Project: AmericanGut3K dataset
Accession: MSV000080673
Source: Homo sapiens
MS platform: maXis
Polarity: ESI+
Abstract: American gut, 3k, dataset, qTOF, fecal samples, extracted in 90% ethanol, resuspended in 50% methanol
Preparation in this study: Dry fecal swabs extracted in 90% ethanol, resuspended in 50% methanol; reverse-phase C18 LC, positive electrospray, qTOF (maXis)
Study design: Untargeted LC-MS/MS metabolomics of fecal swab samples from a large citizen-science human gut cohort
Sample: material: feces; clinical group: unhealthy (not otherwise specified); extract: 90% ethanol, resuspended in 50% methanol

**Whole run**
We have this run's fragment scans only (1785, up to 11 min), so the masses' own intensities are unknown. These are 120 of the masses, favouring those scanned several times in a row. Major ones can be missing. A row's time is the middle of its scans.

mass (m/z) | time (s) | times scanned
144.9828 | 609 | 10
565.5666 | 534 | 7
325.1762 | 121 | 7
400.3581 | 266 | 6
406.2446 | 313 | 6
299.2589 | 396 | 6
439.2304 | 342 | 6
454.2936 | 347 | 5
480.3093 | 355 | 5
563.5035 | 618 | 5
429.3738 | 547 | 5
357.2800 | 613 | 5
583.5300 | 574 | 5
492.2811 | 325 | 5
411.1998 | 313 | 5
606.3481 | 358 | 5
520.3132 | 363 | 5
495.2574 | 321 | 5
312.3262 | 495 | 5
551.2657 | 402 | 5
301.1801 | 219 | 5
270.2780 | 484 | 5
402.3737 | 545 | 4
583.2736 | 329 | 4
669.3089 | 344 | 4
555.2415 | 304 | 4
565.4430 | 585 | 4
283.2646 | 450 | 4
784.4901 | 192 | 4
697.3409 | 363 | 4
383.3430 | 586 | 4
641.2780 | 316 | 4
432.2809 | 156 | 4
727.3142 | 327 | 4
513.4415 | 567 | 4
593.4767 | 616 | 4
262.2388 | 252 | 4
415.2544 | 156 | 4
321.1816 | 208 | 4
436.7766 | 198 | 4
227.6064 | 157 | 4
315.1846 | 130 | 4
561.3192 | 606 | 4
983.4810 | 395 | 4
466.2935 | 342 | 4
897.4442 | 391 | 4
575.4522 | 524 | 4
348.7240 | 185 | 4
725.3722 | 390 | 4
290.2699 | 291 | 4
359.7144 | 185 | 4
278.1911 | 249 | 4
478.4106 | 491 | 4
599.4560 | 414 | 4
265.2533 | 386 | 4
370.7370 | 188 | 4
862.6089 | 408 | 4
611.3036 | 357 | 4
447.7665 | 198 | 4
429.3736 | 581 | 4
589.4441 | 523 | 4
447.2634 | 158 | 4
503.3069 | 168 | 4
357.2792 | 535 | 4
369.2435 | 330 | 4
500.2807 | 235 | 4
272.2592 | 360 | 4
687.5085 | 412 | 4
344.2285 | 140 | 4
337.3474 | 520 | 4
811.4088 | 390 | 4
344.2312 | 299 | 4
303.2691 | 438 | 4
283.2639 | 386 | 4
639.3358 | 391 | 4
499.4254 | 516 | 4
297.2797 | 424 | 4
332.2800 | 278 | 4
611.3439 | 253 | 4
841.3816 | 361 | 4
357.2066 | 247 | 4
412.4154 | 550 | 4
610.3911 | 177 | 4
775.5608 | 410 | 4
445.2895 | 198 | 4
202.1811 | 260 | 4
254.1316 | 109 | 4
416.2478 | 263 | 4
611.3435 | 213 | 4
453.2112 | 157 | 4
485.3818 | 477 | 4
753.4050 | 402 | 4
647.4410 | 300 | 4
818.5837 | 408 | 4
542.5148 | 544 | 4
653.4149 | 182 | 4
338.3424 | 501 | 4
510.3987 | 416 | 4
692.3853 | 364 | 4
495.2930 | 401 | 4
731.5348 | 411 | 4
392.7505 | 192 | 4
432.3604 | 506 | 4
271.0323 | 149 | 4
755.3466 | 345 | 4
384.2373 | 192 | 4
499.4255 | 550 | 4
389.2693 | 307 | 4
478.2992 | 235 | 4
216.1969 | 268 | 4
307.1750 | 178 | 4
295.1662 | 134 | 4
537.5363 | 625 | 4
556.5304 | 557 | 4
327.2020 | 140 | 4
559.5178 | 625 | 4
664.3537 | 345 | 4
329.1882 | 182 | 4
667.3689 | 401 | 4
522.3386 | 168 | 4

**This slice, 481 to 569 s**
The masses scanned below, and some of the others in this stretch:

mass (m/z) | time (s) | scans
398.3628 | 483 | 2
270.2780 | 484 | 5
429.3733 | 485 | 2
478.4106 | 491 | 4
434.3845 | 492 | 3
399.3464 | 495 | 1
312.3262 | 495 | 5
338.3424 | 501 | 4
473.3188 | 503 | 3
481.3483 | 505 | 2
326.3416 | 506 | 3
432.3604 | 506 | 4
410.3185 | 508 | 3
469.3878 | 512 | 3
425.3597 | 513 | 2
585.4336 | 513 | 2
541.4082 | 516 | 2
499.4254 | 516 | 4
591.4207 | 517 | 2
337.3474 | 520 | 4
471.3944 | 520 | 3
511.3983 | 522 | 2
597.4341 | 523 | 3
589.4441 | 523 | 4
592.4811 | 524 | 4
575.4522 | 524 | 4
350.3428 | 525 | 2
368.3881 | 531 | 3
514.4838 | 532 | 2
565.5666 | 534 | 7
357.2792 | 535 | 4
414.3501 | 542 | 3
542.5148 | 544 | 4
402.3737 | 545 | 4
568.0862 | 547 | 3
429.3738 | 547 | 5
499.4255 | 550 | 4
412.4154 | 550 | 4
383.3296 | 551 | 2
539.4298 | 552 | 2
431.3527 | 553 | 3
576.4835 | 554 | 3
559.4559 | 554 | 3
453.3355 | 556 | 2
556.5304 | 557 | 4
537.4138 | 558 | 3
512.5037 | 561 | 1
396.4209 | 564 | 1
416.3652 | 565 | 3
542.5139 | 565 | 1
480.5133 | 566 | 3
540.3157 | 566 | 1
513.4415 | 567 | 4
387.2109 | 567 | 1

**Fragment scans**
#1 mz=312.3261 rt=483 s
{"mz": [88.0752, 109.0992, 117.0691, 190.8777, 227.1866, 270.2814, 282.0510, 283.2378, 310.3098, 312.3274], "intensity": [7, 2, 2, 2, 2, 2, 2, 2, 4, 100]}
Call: Likely formula C20H41NO ([M+H]+, ion C20H42NO+).

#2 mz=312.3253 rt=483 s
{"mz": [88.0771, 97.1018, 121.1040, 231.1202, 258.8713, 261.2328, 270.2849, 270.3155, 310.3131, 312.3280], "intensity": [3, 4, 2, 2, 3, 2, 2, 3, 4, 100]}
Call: Mass differences fit C2H2O to 270.3155. Fragments with one fitting formula: 97.1018 C7H13+.

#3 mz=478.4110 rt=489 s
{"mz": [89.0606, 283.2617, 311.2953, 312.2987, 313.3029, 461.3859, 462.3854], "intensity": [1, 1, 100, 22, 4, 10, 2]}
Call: Ion formula C26H56NO6+; adduct and structure open. Much of the strong signal is not assigned to this ion.

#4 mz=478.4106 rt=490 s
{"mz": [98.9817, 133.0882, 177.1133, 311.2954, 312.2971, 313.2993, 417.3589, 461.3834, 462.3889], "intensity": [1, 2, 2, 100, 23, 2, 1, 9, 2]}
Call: Ion formula C26H56NO6+; adduct and structure open. Much of the strong signal is not assigned to this ion.

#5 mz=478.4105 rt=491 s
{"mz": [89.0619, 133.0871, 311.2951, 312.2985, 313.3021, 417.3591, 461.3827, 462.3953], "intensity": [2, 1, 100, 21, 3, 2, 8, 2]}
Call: Ion formula C26H56NO6+; adduct and structure open. Much of the strong signal is not assigned to this ion.

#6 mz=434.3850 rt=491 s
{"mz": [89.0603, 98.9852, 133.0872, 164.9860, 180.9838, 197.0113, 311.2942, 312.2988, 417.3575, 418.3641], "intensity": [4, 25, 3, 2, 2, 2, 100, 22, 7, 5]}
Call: Ion formula C24H52NO5+; adduct and structure open. Much of the strong signal is not assigned to this ion.

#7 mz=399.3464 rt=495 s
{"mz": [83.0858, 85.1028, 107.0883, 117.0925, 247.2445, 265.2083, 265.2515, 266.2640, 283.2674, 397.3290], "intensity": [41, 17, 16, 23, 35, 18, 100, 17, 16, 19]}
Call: Tentative composition C24H47O4+. Much of the strong signal is not assigned to this ion.

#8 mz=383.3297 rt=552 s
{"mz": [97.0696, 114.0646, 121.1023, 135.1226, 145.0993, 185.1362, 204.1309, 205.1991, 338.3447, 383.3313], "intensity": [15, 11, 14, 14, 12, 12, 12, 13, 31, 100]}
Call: Tentative composition C27H43O+. A better scan would help confirm this.

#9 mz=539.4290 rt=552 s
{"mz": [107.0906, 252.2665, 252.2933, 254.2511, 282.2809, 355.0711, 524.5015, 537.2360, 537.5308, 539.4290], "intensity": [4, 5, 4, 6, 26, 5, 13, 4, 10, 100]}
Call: Tentative composition C30H60NaO6+. Another ion of the same compound would help confirm this.

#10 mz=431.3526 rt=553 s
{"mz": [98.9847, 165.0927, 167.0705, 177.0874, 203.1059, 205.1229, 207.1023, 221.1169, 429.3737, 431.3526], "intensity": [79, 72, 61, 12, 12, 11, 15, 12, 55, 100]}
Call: Tentative composition C28H47O3+. A better scan would help confirm this.

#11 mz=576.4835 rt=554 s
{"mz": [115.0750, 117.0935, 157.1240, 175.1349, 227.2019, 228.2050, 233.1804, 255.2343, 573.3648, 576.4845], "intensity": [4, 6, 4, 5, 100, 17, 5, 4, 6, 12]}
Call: Tentative composition C32H66NO7+. A better scan would help confirm this.

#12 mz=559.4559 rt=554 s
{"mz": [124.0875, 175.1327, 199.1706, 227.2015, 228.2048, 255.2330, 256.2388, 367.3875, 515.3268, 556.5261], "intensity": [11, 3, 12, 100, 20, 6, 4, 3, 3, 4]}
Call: Tentative composition C32H63O7+. A better scan would help confirm this.
Peak formulas, by exact mass: 255.2330 C16H31O2+ | 227.2015 C14H27O2+
Candidates for C32H62O7 [M+H]+, with the chance of each: CCCCCCCCCCCC(=O)OCCOCCOCCOCCOC(=O)CCCCCCCCCCC (0.18) | not listed (0.82)

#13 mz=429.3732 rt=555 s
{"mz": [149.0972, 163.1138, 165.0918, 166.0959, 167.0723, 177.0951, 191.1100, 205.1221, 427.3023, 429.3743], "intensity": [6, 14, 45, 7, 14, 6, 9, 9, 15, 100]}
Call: Ion formula C29H49O2+; adduct and structure open. A better scan would help confirm this.

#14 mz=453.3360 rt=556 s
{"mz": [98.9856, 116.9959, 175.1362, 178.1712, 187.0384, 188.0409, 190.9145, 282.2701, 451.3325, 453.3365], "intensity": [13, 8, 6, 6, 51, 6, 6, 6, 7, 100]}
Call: Tentative composition C30H45O3+.

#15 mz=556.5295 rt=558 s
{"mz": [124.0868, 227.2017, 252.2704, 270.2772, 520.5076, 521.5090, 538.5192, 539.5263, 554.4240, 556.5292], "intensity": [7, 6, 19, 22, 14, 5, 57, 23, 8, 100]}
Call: Likely formula C34H69NO4 ([M+H]+, ion C34H70NO4+). Class: Sphingolipids. A better scan would help confirm this.
Peak formulas, by exact mass: 556.5292 C34H70NO4+ (precursor) | 538.5192 C34H68NO3+ loss of H2O | 520.5076 C34H66NO2+ loss of 2 H2O | 270.2772 C17H36NO+

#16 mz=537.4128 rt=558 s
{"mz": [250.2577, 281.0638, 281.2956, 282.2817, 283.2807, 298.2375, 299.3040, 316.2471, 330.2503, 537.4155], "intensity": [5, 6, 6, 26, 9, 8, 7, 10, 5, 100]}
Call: Unassigned.

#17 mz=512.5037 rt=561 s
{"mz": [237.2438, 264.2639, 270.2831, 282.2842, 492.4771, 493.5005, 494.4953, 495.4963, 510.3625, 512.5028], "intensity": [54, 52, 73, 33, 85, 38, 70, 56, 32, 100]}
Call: Ion formula C32H66NO3+; adduct and structure open. Much of the strong signal is not assigned to this ion.

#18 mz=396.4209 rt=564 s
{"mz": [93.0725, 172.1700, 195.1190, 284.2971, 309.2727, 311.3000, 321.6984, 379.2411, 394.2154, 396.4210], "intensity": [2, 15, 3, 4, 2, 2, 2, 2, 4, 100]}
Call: Ion formula C26H54NO+; adduct and structure open. A better scan would help confirm this.

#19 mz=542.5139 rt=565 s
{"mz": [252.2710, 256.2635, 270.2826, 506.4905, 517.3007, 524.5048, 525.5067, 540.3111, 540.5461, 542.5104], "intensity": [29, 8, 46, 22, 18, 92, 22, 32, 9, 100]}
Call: Likely formula C33H67NO4 ([M+H]+, ion C33H68NO4+).

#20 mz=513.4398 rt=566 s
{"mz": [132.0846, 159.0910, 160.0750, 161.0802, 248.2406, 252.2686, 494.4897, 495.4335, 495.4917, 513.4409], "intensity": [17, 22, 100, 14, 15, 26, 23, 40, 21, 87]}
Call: Likely N-[2-(5-hydroxy-1H-indol-3-yl)ethyl]tricosanamide, CCCCCCCCCCCCCCCCCCCCCCC(=O)NCCc1c[nH]c2ccc(O)cc12 or a close isomer (C33H56N2O2, [M+H]+).

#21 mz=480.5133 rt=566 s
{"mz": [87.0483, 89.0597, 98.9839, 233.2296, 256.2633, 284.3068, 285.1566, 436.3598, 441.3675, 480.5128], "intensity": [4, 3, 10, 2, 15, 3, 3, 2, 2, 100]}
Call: Tentative composition C32H66NO+.

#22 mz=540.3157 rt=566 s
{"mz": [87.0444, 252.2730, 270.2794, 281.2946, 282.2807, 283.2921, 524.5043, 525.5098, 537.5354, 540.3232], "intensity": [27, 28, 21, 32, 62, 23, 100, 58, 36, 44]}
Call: Tentative composition C24H42N7O7+. The call may need more than this one scan.

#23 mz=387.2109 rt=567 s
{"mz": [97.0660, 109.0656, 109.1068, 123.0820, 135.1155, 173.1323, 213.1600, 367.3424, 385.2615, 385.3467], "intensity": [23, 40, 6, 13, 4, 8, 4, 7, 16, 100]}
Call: Tentative composition C22H31N2O2S+. A better scan would help confirm this.

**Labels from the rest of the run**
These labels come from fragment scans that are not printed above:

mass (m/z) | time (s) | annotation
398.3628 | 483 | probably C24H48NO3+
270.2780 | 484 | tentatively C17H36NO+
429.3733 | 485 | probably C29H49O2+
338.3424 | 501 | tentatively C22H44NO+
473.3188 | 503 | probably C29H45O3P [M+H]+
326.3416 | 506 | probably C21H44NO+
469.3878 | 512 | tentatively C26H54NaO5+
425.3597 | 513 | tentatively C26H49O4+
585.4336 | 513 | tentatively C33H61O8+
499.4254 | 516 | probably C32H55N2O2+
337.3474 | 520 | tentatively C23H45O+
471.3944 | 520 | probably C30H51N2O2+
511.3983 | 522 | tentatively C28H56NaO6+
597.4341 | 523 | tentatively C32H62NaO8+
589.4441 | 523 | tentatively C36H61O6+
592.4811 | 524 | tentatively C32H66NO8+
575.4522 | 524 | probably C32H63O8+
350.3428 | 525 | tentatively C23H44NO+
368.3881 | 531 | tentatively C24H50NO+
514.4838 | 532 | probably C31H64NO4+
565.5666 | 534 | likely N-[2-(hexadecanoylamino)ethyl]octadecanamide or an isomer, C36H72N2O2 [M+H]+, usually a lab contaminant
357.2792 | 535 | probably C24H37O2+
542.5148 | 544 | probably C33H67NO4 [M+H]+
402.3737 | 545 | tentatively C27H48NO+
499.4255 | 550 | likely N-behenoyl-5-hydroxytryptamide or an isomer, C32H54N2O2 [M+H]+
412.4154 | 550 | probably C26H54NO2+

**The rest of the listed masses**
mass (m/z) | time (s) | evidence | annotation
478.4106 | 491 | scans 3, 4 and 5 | probably C26H56NO6+ (the spectrum may be mixed)
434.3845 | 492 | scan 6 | probably C24H52NO5+ (the spectrum may be mixed)
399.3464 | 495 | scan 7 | tentatively C24H47O4+ (the spectrum may be mixed)
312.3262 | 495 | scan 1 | probably C20H41NO [M+H]+
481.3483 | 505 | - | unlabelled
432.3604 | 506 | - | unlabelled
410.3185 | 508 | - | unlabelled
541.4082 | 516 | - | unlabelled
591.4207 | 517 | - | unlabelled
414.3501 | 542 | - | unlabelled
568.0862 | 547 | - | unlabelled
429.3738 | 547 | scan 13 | probably C29H49O2+
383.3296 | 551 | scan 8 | tentatively C27H43O+
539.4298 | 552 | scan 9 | tentatively C30H60NaO6+
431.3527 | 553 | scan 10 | tentatively C28H47O3+
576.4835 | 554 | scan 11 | tentatively C32H66NO7+
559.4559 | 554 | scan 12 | tentatively C32H63O7+
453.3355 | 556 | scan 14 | tentatively C30H45O3+
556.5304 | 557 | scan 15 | probably C34H69NO4 [M+H]+
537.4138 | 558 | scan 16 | unlabelled
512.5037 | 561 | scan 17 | probably C32H66NO3+ (the spectrum may be mixed)
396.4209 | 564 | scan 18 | probably C26H54NO+
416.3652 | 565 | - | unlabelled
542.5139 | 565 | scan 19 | probably C33H67NO4 [M+H]+
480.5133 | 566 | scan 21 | tentatively C32H66NO+
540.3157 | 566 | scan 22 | tentatively C24H42N7O7+
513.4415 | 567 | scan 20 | likely N-[2-(5-hydroxy-1H-indol-3-yl)ethyl]tricosanamide or an isomer, C33H56N2O2 [M+H]+
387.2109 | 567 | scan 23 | tentatively C22H31N2O2S+